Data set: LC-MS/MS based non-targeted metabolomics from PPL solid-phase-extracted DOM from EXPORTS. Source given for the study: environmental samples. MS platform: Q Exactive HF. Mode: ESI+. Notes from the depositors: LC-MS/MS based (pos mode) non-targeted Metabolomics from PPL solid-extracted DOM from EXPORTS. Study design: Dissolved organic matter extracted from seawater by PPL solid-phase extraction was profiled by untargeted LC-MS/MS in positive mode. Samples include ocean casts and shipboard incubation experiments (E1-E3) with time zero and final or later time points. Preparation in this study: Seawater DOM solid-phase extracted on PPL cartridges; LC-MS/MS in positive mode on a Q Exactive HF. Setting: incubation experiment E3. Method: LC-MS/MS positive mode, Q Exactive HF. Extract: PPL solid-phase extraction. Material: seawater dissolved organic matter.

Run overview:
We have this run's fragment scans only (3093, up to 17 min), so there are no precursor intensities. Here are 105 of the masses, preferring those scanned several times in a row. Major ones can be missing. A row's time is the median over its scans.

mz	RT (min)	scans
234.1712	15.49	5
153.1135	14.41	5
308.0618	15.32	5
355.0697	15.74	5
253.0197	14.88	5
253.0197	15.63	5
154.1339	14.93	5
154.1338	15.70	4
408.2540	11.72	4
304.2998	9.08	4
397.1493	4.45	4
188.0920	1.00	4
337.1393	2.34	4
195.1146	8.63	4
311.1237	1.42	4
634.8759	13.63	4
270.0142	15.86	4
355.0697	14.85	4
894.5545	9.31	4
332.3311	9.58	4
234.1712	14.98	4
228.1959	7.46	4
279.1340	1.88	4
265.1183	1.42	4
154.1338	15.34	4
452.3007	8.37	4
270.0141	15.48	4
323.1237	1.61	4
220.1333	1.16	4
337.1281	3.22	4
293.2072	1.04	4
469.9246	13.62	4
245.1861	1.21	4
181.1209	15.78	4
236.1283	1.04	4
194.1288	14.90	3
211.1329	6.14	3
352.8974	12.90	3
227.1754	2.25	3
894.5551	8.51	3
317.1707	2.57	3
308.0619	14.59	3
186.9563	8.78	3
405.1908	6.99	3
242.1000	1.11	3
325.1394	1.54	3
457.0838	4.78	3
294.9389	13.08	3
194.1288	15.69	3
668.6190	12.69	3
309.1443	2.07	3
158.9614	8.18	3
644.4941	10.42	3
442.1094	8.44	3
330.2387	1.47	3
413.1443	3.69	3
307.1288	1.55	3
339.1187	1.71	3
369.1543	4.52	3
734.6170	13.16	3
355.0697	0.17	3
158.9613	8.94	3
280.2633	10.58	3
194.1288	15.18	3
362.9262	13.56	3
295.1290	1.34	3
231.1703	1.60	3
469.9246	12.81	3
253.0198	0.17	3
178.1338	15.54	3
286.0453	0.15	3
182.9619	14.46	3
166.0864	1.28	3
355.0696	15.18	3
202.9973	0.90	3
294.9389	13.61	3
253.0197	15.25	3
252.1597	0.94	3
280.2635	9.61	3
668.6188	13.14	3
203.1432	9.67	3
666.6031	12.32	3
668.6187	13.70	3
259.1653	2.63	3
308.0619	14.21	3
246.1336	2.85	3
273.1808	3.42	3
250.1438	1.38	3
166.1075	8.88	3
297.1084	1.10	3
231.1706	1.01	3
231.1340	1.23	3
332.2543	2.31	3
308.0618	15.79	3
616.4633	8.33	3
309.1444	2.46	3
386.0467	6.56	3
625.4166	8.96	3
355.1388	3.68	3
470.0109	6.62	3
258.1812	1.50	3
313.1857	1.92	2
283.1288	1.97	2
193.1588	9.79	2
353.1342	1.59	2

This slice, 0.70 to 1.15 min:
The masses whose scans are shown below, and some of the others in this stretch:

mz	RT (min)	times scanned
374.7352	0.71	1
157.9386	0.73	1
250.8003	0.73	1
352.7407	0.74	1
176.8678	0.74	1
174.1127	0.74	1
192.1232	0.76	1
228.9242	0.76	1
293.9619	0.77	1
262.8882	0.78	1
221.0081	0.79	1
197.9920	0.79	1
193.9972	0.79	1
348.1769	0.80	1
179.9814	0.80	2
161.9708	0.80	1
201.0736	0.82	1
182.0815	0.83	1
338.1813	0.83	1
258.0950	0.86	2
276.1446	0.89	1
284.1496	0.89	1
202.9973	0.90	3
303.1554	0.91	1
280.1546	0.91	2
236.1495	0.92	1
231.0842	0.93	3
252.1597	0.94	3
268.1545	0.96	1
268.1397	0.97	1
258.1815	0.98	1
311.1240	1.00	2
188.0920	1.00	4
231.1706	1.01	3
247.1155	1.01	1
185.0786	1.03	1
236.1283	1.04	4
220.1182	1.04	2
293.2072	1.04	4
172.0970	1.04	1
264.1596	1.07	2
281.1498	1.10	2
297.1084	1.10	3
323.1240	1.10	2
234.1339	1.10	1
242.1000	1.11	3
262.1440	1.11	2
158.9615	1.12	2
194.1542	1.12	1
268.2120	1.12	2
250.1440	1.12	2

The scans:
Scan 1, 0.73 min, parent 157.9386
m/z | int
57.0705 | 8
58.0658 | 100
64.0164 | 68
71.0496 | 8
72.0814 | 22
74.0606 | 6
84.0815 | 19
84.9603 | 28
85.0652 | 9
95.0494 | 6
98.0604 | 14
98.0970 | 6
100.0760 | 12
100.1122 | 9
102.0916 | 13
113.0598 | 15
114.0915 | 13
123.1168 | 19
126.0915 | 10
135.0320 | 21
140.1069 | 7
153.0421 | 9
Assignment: No confident formula. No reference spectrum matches.

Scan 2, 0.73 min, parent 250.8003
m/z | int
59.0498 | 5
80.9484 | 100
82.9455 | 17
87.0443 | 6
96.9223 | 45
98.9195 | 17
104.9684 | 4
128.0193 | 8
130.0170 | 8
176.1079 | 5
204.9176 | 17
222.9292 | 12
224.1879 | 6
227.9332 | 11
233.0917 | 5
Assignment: Reads as inorganic or metal-containing ion. (p = 0.80)

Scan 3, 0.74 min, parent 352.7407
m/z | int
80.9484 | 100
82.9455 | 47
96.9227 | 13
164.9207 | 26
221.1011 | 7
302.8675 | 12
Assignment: Reads as inorganic or metal-containing ion. (p = 0.80)

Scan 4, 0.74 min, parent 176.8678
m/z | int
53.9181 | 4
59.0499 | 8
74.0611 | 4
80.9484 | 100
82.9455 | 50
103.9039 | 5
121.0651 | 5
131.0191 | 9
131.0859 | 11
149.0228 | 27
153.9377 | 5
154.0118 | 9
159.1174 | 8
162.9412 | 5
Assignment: Reads as inorganic or metal-containing ion. (p = 0.80)

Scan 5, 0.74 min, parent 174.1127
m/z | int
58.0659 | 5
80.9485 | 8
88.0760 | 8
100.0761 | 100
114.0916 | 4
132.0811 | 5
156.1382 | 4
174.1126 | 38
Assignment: Likely formula C8H15NO3 ([M+H]+, ion C8H16NO3+). (p = 0.85).
Assigned peaks:
- 58.0659 = C3H8N+
- 88.0760 = C4H10NO+ (C4H6O2 lost)
- 100.0761 = C5H10NO+ (C3H6O2 lost)
- 114.0916 = C6H12NO+ (C2H4O2 lost)
- 174.1126 = C8H16NO3+ precursor

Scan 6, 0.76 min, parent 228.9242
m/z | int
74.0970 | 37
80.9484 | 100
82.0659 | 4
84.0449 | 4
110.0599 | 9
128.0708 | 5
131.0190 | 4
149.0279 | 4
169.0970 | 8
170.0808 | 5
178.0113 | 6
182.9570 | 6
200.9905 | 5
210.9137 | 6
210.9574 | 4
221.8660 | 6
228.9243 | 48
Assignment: Reads as inorganic or metal-containing ion. A better scan would help confirm this. (p = 0.78)

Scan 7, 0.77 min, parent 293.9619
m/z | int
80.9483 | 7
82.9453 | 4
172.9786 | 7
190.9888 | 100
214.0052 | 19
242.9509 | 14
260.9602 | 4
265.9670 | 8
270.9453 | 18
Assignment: Reads as inorganic or metal-containing ion. (p = 0.80)

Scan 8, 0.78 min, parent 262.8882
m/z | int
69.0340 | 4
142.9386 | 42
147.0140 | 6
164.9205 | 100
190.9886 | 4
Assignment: Reads as inorganic or metal-containing ion. (p = 0.80)

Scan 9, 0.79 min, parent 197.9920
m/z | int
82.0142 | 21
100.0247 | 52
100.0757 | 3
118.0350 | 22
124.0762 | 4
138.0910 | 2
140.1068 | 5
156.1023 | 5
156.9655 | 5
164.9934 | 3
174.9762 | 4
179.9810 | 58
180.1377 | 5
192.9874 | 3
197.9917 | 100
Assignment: Losses from the precursor: H2O to 179.9810, SO3 to 118.0350. No confident formula. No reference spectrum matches.

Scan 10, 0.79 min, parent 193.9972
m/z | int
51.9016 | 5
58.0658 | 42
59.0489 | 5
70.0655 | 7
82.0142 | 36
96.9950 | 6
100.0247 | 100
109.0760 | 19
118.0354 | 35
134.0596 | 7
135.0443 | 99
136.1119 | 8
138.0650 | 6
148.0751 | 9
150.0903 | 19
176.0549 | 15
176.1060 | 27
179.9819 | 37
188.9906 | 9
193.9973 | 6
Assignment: No confident formula. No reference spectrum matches.

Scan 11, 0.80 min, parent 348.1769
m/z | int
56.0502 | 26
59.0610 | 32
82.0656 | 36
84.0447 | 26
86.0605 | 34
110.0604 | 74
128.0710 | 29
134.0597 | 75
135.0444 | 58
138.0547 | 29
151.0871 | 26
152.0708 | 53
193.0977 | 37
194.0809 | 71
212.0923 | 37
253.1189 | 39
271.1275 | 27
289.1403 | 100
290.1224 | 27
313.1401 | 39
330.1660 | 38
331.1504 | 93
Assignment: Losses from the precursor: NH3 to 331.1504, H2O + NH3 to 313.1401. Small ions: 152.0708 C8H10NO2+, 151.0871 C8H11N2O+, 128.0710 C6H10NO2+, 110.0604 C6H8NO+, 86.0605 C4H8NO+, 84.0447 C4H6NO+, 82.0656 C5H8N+, 59.0610 C2H7N2+. Often a marker: 84.0447 (glutamate or glutamine fragment); isomers are possible. No confident formula. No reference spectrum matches.

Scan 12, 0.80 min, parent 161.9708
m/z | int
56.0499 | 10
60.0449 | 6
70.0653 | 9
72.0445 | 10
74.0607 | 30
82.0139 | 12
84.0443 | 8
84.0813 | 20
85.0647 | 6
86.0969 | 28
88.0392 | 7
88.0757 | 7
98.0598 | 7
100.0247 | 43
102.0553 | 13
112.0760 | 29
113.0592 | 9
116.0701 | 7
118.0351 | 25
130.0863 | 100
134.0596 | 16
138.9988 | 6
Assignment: Losses from the precursor: SO3 to 82.0139. No confident formula. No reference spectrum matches.

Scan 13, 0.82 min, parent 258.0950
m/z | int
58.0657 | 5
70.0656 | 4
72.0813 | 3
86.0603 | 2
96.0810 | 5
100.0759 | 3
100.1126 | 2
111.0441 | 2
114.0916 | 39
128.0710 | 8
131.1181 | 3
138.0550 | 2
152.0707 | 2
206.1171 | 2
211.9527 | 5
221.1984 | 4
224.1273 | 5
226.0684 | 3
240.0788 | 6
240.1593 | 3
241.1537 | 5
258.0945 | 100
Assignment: Likely formula C9H17NO6 ([M+Na]+, ion C9H17NNaO6+). (p = 0.89). Class: Organooxygen compounds. This ion alone may not settle the call.
Assigned peaks:
- 58.0657 = C3H8N+
- 70.0656 = C4H8N+
- 72.0813 = C4H10N+
- 86.0603 = C4H8NO+
- 96.0810 = C6H10N+
- 100.0759 = C5H10NO+
- 100.1126 = C6H14N+
- 111.0441 = C6H7O2+
- 114.0916 = C6H12NO+
- 128.0710 = C6H10NO2+
- 138.0550 = C7H8NO2+
- 152.0707 = C8H10NO2+
- 226.0684 = C8H13NNaO5+ (CH4O lost)
- 258.0945 = C9H17NNaO6+ precursor

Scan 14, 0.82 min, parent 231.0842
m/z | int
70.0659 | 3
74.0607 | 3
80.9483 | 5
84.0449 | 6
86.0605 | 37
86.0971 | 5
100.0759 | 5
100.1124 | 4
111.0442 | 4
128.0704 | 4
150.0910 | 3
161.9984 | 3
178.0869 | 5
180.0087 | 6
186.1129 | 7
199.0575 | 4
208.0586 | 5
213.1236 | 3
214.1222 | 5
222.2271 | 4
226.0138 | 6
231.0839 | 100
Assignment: Losses from the precursor: CH4O to 199.0575. Small ions: 100.0759 C5H10NO+, 86.0605 C4H8NO+, 84.0449 C4H6NO+. Often a marker: 84.0449 (glutamate or glutamine fragment); isomers are possible. No confident formula. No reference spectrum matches.

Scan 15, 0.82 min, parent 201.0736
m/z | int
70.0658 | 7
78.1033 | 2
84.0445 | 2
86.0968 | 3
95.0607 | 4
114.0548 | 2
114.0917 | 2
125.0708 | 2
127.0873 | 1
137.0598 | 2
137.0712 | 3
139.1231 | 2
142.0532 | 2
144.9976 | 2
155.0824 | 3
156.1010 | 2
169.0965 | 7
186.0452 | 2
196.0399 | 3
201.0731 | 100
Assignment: Small ions: 137.0712 C7H9N2O+, 127.0873 C6H11N2O+, 125.0708 C6H9N2O+, 95.0607 C5H7N2+, 84.0445 C4H6NO+, 70.0658 C4H8N+. Often a marker: 84.0445 (glutamate or glutamine fragment), 70.0658 (proline immonium); isomers are possible. No confident formula. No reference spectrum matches.

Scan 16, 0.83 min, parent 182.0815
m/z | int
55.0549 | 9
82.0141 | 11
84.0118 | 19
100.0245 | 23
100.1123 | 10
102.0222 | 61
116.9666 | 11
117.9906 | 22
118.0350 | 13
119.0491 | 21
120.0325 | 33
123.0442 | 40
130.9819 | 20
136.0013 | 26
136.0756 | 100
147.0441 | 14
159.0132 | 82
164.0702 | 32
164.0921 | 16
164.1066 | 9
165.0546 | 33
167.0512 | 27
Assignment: Likely formula C9H11NO3 ([M+H]+, ion C9H12NO3+).

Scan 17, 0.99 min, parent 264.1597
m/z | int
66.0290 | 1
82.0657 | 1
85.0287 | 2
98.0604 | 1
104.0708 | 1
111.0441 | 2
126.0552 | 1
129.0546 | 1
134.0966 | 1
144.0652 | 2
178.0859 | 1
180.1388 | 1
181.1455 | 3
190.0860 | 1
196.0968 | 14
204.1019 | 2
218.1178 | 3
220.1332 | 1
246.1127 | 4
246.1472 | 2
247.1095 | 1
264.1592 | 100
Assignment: Tentative composition C15H22NO3+. (p = 0.80).
Assigned peaks:
- 82.0657 = C5H8N+
- 85.0287 = C4H5O2+
- 98.0604 = C5H8NO+
- 104.0708 = C4H10NO2+
- 111.0441 = C6H7O2+
- 126.0552 = C6H8NO2+
- 129.0546 = C6H9O3+
- 134.0966 = C9H12N+
- 144.0652 = C6H10NO3+
- 178.0859 = C10H12NO2+ (C5H10O lost)
- 180.1388 = C11H18NO+ (C4H4O2 lost)
- 190.0860 = C11H12NO2+ (C4H10O lost)
- 196.0968 = C10H14NO3+ (C5H8 lost)
- 204.1019 = C12H14NO2+ (C3H8O lost)
- 218.1178 = C13H16NO2+ (C2H6O lost)
- 220.1332 = C13H18NO2+ (C2H4O lost)
- 264.1592 = C15H22NO3+ precursor

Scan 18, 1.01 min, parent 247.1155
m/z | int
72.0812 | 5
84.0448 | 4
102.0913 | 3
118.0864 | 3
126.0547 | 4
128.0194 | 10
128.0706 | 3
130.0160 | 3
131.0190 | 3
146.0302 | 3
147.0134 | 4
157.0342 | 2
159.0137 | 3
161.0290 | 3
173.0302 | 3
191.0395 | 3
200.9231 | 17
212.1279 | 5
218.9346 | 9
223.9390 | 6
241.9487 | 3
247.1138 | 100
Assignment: Small ions: 128.0706 C6H10NO2+, 118.0864 C5H12NO2+, 102.0913 C5H12NO+, 84.0448 C4H6NO+, 72.0812 C4H10N+. Often a marker: 84.0448 (glutamate or glutamine fragment); isomers are possible. No confident formula. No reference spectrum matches.

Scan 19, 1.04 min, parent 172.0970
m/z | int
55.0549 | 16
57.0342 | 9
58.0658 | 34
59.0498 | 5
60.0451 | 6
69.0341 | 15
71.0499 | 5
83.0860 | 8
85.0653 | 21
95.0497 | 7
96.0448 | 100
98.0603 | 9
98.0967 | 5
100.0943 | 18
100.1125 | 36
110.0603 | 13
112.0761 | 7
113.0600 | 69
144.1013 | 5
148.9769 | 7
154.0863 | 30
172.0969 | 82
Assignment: The ion is C8H14NO3+. (p = 0.99).
Assigned peaks:
- 55.0549 = C4H7+
- 57.0342 = C3H5O+
- 58.0658 = C3H8N+
- 59.0498 = C3H7O+
- 60.0451 = C2H6NO+
- 69.0341 = C4H5O+
- 71.0499 = C4H7O+
- 83.0860 = C6H11+ (C2H3NO3 lost)
- 85.0653 = C5H9O+ (C3H5NO2 lost)
- 95.0497 = C6H7O+ (C2H7NO2 lost)
- 96.0448 = C5H6NO+ (C3H8O2 lost)
- 98.0603 = C5H8NO+ (C3H6O2 lost)
- 98.0967 = C6H12N+ (C2H2O3 lost)
- 100.1125 = C6H14N+ (C2O3 lost)
- 110.0603 = C6H8NO+ (C2H6O2 lost)
- 112.0761 = C6H10NO+ (C2H4O2 lost)
- 113.0600 = C6H9O2+ (C2H5NO lost)
- 154.0863 = C8H12NO2+ (H2O lost)
- 172.0969 = C8H14NO3+ precursor

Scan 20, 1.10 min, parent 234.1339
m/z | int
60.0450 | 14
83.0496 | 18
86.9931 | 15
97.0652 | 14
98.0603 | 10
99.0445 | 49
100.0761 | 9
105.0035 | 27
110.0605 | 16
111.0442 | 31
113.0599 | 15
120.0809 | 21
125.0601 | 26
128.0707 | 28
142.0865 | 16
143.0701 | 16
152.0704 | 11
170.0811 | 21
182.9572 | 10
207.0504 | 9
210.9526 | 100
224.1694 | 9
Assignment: Tentative composition C10H20NO5+. This spectrum alone may not be enough to confirm it. (p = 0.64).
Assigned peaks:
- 60.0450 = C2H6NO+
- 83.0496 = C5H7O+
- 97.0652 = C6H9O+
- 98.0603 = C5H8NO+
- 99.0445 = C5H7O2+
- 100.0761 = C5H10NO+
- 110.0605 = C6H8NO+
- 111.0442 = C6H7O2+
- 113.0599 = C6H9O2+
- 120.0809 = C8H10N+
- 125.0601 = C7H9O2+
- 128.0707 = C6H10NO2+
- 142.0865 = C7H12NO2+ (C3H8O3 lost)
- 143.0701 = C7H11O3+ (C3H9NO2 lost)
- 152.0704 = C8H10NO2+
- 170.0811 = C8H12NO3+

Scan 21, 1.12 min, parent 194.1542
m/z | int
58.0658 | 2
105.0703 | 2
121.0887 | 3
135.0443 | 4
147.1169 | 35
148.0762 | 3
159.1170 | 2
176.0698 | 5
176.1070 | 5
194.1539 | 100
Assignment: The ion is C12H20NO+. (p = 0.91).
Assigned peaks:
- 58.0658 = C3H8N+
- 105.0703 = C8H9+ (C4H11NO lost)
- 147.1169 = C11H15+ (CH5NO lost)
- 159.1170 = C12H15+ (H2O + NH3 lost)
- 194.1539 = C12H20NO+ precursor

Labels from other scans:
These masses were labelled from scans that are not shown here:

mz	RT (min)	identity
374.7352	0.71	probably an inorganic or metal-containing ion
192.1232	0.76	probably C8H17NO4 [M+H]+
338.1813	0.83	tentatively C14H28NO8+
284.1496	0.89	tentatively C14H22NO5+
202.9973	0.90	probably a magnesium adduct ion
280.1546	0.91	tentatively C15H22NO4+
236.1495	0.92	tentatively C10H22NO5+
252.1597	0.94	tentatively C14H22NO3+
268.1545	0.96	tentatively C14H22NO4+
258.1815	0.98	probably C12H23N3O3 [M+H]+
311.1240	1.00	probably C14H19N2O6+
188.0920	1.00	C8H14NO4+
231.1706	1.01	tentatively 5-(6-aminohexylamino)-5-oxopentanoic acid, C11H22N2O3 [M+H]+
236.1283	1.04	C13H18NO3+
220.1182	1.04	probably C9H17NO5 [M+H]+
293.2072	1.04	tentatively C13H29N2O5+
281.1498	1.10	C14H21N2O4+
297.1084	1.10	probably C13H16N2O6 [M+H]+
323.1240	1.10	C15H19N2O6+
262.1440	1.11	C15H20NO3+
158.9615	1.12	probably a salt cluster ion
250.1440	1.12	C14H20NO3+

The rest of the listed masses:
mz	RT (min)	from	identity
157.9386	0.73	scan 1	unlabelled
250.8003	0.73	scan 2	probably an inorganic or metal-containing ion
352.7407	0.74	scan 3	probably an inorganic or metal-containing ion
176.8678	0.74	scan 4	probably an inorganic or metal-containing ion
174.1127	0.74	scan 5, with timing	probably [M+H-H2O]+ of the molecule that gives 192.1232 (C8H17NO4)
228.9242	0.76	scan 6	probably an inorganic or metal-containing ion
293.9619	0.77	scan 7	probably an inorganic or metal-containing ion
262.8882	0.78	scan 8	probably an inorganic or metal-containing ion
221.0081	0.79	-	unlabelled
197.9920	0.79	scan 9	unlabelled
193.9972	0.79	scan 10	unlabelled
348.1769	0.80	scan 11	unlabelled
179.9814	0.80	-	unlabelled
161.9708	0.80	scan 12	unlabelled
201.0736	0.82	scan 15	unlabelled
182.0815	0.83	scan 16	probably C9H11NO3 [M+H]+
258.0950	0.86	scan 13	probably C9H17NO6 [M+Na]+
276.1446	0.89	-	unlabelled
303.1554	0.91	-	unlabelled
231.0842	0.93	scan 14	unlabelled
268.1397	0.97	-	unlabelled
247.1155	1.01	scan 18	unlabelled
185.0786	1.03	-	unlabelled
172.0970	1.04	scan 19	C8H14NO3+
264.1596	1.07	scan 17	tentatively C15H22NO3+
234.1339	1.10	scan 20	tentatively C10H20NO5+
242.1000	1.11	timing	probably [M+Na]+ of the molecule that gives 220.1182 (C9H17NO5)
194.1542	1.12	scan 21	C12H20NO+
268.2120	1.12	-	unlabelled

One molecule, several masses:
- At 0.76 min, 2 masses probably come from one molecule, C8H17NO4: 192.1232 [M+H]+ and 174.1127 [M+H-H2O]+.
- At 1.04 min, 2 masses probably come from one molecule, C9H17NO5: 220.1182 [M+H]+ and 242.1000 [M+Na]+.